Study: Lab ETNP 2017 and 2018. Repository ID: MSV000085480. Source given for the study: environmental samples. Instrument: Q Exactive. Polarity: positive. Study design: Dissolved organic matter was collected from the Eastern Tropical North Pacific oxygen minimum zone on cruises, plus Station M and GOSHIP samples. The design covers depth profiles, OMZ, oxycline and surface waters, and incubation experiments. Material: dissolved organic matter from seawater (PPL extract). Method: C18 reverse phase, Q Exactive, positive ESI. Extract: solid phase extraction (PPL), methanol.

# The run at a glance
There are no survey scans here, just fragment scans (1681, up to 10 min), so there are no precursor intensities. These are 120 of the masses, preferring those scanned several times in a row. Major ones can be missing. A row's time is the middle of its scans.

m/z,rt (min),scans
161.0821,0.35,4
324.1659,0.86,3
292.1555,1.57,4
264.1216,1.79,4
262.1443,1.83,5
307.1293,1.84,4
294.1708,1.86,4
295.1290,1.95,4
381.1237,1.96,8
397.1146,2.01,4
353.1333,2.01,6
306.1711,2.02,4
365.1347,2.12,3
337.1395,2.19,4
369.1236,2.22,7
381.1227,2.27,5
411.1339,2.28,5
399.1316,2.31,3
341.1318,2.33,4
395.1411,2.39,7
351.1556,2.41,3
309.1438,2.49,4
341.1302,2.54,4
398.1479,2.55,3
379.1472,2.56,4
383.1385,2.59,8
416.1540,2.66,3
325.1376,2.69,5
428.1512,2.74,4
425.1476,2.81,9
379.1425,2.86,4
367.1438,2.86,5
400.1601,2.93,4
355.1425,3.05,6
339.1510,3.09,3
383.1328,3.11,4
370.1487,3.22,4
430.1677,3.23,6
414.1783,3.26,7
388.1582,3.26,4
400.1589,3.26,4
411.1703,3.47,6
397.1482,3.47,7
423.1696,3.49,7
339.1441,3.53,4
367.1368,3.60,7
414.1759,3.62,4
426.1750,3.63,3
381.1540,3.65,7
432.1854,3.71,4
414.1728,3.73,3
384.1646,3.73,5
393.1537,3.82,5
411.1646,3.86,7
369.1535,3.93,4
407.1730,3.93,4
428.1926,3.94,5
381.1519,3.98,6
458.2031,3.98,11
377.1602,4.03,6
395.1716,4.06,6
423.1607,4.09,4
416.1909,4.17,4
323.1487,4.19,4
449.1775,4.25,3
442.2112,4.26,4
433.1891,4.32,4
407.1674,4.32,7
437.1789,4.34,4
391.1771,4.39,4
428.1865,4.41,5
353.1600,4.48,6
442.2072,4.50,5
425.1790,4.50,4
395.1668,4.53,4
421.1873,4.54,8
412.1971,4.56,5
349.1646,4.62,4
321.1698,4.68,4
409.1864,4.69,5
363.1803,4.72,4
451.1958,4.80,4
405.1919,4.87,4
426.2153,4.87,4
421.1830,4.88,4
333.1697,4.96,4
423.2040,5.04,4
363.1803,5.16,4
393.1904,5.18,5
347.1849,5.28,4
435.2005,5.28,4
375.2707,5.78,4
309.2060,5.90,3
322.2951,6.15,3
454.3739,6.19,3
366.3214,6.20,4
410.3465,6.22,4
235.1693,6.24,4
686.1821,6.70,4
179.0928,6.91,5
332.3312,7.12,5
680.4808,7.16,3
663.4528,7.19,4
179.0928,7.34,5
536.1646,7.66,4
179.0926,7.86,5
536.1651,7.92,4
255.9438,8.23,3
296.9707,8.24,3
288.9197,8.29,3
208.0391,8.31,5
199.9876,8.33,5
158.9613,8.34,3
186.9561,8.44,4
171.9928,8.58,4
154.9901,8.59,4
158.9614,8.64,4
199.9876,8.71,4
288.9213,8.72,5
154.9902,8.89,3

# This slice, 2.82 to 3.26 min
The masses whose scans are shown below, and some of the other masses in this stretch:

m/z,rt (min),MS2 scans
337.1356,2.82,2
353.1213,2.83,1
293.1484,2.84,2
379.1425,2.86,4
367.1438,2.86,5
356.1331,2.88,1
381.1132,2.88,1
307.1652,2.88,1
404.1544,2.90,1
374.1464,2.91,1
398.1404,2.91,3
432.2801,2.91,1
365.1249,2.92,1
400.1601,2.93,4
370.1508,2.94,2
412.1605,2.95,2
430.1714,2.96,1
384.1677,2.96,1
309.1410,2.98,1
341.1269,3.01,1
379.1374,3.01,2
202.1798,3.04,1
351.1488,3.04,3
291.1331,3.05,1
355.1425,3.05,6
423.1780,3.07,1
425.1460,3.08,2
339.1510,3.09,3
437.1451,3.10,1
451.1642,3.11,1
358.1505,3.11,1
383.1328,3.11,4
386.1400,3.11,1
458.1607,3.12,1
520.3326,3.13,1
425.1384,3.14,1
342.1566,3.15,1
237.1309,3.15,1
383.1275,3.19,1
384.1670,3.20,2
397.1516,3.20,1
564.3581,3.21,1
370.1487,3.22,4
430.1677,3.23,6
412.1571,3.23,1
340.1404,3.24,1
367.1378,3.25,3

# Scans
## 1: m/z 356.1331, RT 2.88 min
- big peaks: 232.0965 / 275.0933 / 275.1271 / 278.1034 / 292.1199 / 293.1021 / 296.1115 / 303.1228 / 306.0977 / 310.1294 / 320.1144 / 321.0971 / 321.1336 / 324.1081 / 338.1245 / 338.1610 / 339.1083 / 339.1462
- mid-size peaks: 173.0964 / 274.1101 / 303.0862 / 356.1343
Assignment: Composition C16H22NO8+; not identified further. Confidence 0.94.
Peak formulas, by exact mass: 173.0964 C12H13O+; 232.0965 C13H14NO3+; 293.1021 C15H17O6+; 303.0862 C16H15O6+; 306.0977 C15H16NO6+; 310.1294 C15H20NO6+; 321.0971 C16H17O7+; 324.1081 C15H18NO7+; 338.1245 C16H20NO7+; 339.1083 C16H19O8+; 356.1343 C16H22NO8+ (precursor)

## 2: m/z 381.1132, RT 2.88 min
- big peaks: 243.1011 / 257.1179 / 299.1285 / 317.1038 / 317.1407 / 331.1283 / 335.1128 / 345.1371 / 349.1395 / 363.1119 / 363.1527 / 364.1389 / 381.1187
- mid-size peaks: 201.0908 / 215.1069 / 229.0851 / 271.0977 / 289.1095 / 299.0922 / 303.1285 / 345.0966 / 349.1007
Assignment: Neutral losses: HCl to 345.1371.

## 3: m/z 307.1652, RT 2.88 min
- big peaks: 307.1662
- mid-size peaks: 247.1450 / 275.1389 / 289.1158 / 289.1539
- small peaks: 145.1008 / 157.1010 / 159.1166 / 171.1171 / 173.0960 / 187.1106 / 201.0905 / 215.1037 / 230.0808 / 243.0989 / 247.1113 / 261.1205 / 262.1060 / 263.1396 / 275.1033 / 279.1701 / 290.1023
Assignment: Best ion formula, uncertain: C16H23N2O4+. Confidence 0.75.
Peak formulas, by exact mass: 145.1008 C11H13+; 157.1010 C12H13+; 159.1166 C12H15+; 171.1171 C13H15+; 173.0960 C12H13O+; 201.0905 C13H13O2+; 230.0808 C13H12NO3+; 247.1450 C14H19N2O2+; 263.1396 C14H19N2O3+; 275.1389 C15H19N2O3+; 279.1701 C15H23N2O3+; 289.1539 C16H21N2O3+; 307.1662 C16H23N2O4+ (precursor)

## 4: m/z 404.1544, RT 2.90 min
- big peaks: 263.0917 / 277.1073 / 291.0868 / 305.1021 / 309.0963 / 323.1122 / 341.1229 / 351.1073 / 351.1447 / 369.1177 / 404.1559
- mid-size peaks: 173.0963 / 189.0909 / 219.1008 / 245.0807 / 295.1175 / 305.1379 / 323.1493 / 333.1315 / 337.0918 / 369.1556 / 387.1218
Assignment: Likely formula C17H22O10 ([M+NH4]+, ion C17H26NO10+). Confidence 0.93.
Peak formulas, by exact mass: 173.0963 C12H13O+; 189.0909 C12H13O2+; 219.1008 C13H15O3+; 245.0807 C14H13O4+; 263.0917 C14H15O5+; 277.1073 C15H17O5+; 291.0868 C15H15O6+; 295.1175 C15H19O6+; 305.1021 C16H17O6+; 309.0963 C15H17O7+; 323.1122 C16H19O7+; 337.0918 C16H17O8+; 341.1229 C16H21O8+; 351.1073 C17H19O8+; 369.1177 C17H21O9+; 404.1559 C17H26NO10+ (precursor)

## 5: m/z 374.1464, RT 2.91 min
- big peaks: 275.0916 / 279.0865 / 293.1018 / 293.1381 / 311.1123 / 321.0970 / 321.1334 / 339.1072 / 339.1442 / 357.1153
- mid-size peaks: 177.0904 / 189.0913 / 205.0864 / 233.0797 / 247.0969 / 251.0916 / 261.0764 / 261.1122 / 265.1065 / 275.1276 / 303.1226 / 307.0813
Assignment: Likely formula C16H20O9 ([M+NH4]+, ion C16H24NO9+). Confidence 0.98.
Peak formulas, by exact mass: 177.0904 C11H13O2+; 189.0913 C12H13O2+; 205.0864 C12H13O3+; 247.0969 C14H15O4+; 251.0916 C13H15O5+; 261.0764 C14H13O5+; 261.1122 C15H17O4+; 265.1065 C14H17O5+; 275.0916 C15H15O5+; 279.0865 C14H15O6+; 293.1018 C15H17O6+; 307.0813 C15H15O7+; 311.1123 C15H19O7+; 321.0970 C16H17O7+; 339.1072 C16H19O8+

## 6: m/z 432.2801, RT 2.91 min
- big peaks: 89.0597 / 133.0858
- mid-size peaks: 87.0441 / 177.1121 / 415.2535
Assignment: [M+NH4]+ of C18H38O10, probably Nonaethylene glycol, OCCOCCOCCOCCOCCOCCOCCOCCOCCO. Confidence 0.88.
Ranked candidates for C18H38O10 [M+NH4]+: Nonaethylene glycol, OCCOCCOCCOCCOCCOCCOCCOCCOCCO: 88%; none of these: 12%
Peak formulas, by exact mass: 87.0441 C4H7O2+; 89.0597 C4H9O2+ (piece *CCOCCO); 133.0858 C6H13O3+ (piece *CCOCCOCCO); 177.1121 C8H17O4+ (piece *CCOCCOCCOCCO); 415.2535 C18H39O10+

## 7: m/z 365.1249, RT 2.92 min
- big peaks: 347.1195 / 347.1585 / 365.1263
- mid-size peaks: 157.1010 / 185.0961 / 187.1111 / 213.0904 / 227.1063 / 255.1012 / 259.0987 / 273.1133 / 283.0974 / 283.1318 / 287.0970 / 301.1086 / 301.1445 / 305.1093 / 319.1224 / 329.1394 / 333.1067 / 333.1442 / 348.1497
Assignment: Neutral losses: CH2O2 + H2O to 301.1086. Low-mass fragments fit 157.1010 C12H13+.

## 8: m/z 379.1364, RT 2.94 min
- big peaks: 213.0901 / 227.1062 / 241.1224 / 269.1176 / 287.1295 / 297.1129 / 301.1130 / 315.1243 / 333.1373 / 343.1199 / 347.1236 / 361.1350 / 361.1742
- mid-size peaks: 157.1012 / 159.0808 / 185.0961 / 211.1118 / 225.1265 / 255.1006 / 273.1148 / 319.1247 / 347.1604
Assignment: Low-mass fragments fit 157.1012 C12H13+.

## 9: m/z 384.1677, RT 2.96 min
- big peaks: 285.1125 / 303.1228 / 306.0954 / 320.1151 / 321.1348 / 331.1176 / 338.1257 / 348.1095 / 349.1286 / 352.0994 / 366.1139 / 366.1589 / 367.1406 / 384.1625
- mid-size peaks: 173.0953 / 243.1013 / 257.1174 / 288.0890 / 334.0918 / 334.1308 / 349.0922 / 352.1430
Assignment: Neutral losses: NH3 to 367.1406, C2H6O to 338.1257.

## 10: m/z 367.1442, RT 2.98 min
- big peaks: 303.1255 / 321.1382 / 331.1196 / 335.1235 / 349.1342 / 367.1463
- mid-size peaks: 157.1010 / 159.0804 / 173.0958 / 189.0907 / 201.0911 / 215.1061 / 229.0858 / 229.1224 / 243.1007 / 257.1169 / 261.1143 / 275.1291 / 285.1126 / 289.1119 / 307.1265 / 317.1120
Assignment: Best ion formula, uncertain: C21H20FN2O3+. This scan alone may not settle the call. Confidence 0.66.
Peak formulas, by exact mass: 157.1010 C12H13+; 159.0804 C11H11O+; 173.0958 C12H13O+; 189.0907 C12H13O2+; 201.0911 C13H13O2+; 215.1061 C14H15O2+; 229.0858 C14H13O3+; 243.1007 C15H15O3+; 257.1169 C16H17O3+; 261.1143 C18H15NO+•; 331.1196 C21H17NO3+•; 349.1342 C21H18FN2O2+; 367.1463 C21H20FN2O3+ (precursor)

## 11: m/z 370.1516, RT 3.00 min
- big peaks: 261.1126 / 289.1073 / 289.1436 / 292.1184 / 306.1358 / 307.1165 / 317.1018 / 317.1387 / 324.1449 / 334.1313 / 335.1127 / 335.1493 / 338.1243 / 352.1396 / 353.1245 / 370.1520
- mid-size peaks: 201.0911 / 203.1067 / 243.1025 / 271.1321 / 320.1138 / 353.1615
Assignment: Best ion formula, uncertain: C18H20N5O4+. This scan alone may not settle the call. Confidence 0.68.
Peak formulas, by exact mass: 201.0911 C13H13O2+; 203.1067 C13H15O2+; 243.1025 C15H15O3+; 289.1073 C17H13N4O+; 292.1184 C16H14N5O+; 306.1358 C17H16N5O+; 320.1138 C17H14N5O2+; 324.1449 C17H18N5O2+; 335.1127 C18H15N4O3+; 338.1243 C17H16N5O3+; 352.1396 C18H18N5O3+; 353.1245 C18H17N4O4+; 370.1520 C18H20N5O4+ (precursor)

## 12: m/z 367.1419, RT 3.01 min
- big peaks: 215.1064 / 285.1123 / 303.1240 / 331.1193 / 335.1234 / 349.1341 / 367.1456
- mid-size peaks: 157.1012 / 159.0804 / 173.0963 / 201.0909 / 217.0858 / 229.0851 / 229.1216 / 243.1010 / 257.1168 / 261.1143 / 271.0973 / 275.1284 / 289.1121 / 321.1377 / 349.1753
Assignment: Neutral losses: CH2O2 to 321.1377. Low-mass fragments fit 157.1012 C12H13+.

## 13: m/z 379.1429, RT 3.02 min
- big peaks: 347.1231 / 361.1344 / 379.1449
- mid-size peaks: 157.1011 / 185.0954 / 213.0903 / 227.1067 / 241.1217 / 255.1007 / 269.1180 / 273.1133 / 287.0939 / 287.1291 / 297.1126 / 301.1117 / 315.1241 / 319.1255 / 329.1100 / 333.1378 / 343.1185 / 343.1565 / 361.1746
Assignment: Neutral losses: CH2O2 to 333.1378. Low-mass fragments fit 157.1011 C12H13+.

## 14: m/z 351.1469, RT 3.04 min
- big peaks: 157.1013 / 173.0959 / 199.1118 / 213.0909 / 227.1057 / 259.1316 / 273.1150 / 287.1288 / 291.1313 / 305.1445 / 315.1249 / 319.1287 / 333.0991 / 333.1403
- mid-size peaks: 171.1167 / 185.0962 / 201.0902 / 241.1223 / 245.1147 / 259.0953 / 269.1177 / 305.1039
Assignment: Reads as calcium adduct ion (CaC12H29N3O4S+). Confidence 0.58.

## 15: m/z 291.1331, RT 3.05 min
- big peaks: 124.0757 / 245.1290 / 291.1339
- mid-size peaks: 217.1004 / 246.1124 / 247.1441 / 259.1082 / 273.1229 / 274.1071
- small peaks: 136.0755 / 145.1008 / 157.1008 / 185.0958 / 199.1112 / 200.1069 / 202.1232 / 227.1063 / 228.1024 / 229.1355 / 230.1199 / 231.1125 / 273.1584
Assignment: Composition C15H19N2O4+; not identified further. Confidence 1.00.
Peak formulas, by exact mass: 124.0757 C7H10NO+; 136.0755 C8H10NO+; 145.1008 C11H13+; 157.1008 C12H13+; 185.0958 C13H13O+; 199.1112 C14H15O+; 200.1069 C13H14NO+; 202.1232 C13H16NO+; 228.1024 C14H14NO2+; 231.1125 C13H15N2O2+; 245.1290 C14H17N2O2+; 246.1124 C14H16NO3+; 247.1441 C14H19N2O2+; 259.1082 C14H15N2O3+; 273.1229 C15H17N2O3+; 274.1071 C15H16NO4+; 291.1339 C15H19N2O4+ (precursor)

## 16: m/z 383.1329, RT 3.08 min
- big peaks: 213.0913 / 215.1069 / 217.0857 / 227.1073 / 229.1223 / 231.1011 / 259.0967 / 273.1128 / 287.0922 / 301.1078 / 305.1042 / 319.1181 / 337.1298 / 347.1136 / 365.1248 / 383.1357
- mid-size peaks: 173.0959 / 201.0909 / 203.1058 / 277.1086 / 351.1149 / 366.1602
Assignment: Likely formula C18H22O9 ([M+H]+, ion C18H23O9+). Confidence 0.87.
Peak formulas, by exact mass: 173.0959 C12H13O+; 201.0909 C13H13O2+; 203.1058 C13H15O2+; 213.0913 C14H13O2+; 215.1069 C14H15O2+; 217.0857 C13H13O3+; 227.1073 C15H15O2+; 229.1223 C15H17O2+; 231.1011 C14H15O3+; 259.0967 C15H15O4+; 273.1128 C16H17O4+; 287.0922 C16H15O5+; 301.1078 C17H17O5+; 319.1181 C17H19O6+; 347.1136 C18H19O7+; 383.1357 C18H23O9+ (precursor)

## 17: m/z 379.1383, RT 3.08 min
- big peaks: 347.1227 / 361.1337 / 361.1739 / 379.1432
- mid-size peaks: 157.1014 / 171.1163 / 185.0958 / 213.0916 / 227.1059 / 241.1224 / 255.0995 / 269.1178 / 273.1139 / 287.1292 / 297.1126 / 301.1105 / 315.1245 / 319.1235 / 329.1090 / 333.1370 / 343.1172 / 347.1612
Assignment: Neutral losses: 2 H2O to 343.1172. Low-mass fragments fit 171.1163 C13H15+, 157.1014 C12H13+.

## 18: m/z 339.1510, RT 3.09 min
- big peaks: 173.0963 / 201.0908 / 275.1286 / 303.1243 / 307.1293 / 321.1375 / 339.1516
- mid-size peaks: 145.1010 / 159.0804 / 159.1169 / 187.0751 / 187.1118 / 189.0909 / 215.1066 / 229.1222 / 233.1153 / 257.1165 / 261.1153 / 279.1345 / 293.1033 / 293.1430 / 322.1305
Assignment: Reads as calcium adduct ion (CaC11H29N3O4S+). Confidence 0.60.

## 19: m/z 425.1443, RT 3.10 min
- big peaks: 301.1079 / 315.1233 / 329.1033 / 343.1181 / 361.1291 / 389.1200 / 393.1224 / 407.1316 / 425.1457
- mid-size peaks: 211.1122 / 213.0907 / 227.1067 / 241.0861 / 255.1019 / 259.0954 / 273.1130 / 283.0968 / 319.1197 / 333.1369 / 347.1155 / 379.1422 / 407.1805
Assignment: Likely formula C20H24O10 ([M+H]+, ion C20H25O10+). This scan alone may not settle the call. Confidence 0.82.
Peak formulas, by exact mass: 211.1122 C15H15O+; 213.0907 C14H13O2+; 227.1067 C15H15O2+; 241.0861 C15H13O3+; 255.1019 C16H15O3+; 273.1130 C16H17O4+; 283.0968 C17H15O4+; 301.1079 C17H17O5+; 315.1233 C18H19O5+; 343.1181 C19H19O6+; 361.1291 C19H21O7+; 425.1457 C20H25O10+ (precursor)

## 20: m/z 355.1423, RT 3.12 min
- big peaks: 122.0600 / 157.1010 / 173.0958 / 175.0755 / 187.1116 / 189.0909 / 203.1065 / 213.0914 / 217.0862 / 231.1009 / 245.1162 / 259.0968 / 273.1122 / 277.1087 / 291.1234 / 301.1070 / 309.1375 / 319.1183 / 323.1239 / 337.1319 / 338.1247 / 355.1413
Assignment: Reads as calcium adduct ion (CaC14H25N3O5+). Confidence 0.64.

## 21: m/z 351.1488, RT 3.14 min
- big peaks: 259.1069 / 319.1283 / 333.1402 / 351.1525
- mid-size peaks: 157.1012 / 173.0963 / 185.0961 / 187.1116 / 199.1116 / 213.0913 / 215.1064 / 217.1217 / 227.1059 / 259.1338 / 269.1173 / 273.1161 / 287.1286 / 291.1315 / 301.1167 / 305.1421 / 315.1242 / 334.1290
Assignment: Reads as calcium adduct ion (CaC12H29N3O4S+). Confidence 0.58.

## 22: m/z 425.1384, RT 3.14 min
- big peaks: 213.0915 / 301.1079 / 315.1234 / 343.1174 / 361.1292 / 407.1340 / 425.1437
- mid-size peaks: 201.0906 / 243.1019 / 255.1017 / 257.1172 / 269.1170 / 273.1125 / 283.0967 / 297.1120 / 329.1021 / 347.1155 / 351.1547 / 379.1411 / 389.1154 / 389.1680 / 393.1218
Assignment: Reads as calcium adduct ion (CaC15H31NO8S+). Confidence 0.70.

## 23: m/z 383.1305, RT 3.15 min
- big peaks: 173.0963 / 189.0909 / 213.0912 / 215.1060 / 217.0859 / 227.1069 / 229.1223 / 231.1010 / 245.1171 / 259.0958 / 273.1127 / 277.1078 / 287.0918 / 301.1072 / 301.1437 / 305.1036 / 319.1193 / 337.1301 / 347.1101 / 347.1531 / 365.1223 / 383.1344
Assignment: Reads as calcium adduct ion (CaC18H28O4Cl+). Confidence 0.62.

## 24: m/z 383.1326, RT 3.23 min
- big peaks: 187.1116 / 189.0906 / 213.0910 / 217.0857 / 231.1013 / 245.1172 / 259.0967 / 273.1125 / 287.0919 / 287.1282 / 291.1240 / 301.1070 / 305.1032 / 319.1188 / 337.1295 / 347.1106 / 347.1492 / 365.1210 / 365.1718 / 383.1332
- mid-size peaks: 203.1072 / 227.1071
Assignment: Likely formula C18H22O9 ([M+H]+, ion C18H23O9+). Confidence 0.86.
Peak formulas, by exact mass: 187.1116 C13H15O+; 189.0906 C12H13O2+; 203.1072 C13H15O2+; 213.0910 C14H13O2+; 217.0857 C13H13O3+; 227.1071 C15H15O2+; 231.1013 C14H15O3+; 245.1172 C15H17O3+; 259.0967 C15H15O4+; 273.1125 C16H17O4+; 287.0919 C16H15O5+; 287.1282 C17H19O4+; 301.1070 C17H17O5+; 383.1332 C18H23O9+ (precursor)

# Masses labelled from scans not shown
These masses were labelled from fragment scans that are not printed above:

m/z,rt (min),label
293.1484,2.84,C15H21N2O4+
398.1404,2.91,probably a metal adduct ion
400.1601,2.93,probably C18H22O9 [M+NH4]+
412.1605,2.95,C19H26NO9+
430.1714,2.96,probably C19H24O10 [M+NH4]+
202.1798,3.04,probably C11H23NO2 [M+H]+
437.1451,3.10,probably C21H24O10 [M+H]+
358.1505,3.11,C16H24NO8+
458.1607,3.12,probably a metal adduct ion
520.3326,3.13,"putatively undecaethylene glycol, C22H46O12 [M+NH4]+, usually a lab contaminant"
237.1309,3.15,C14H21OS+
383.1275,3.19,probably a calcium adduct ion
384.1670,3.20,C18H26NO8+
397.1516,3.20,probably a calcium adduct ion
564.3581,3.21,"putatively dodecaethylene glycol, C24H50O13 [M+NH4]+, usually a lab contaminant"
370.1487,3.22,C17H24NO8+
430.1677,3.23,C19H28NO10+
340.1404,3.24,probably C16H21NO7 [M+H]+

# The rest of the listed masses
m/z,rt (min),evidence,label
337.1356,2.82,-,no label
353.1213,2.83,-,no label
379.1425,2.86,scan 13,no label
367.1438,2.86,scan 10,tentatively C21H20FN2O3+
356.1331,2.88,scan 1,C16H22NO8+
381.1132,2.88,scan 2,no label
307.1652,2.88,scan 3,tentatively C16H23N2O4+
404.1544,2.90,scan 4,probably C17H22O10 [M+NH4]+
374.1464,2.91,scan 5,probably C16H20O9 [M+NH4]+
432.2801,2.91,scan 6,"likely Nonaethylene glycol, C18H38O10 [M+NH4]+, usually a lab contaminant"
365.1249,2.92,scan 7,no label
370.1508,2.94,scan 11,tentatively C18H20N5O4+
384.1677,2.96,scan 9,no label
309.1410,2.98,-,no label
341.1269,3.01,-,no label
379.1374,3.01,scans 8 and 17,no label
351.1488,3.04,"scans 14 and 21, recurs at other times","probably a calcium adduct ion (perhaps background, or a peak's tail)"
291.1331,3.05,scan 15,C15H19N2O4+
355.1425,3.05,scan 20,probably a calcium adduct ion
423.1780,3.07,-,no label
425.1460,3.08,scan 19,probably C20H24O10 [M+H]+
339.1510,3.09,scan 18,probably a calcium adduct ion
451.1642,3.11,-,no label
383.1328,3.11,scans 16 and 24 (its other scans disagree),probably C18H22O9 [M+H]+
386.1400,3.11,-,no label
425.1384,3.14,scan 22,probably a calcium adduct ion
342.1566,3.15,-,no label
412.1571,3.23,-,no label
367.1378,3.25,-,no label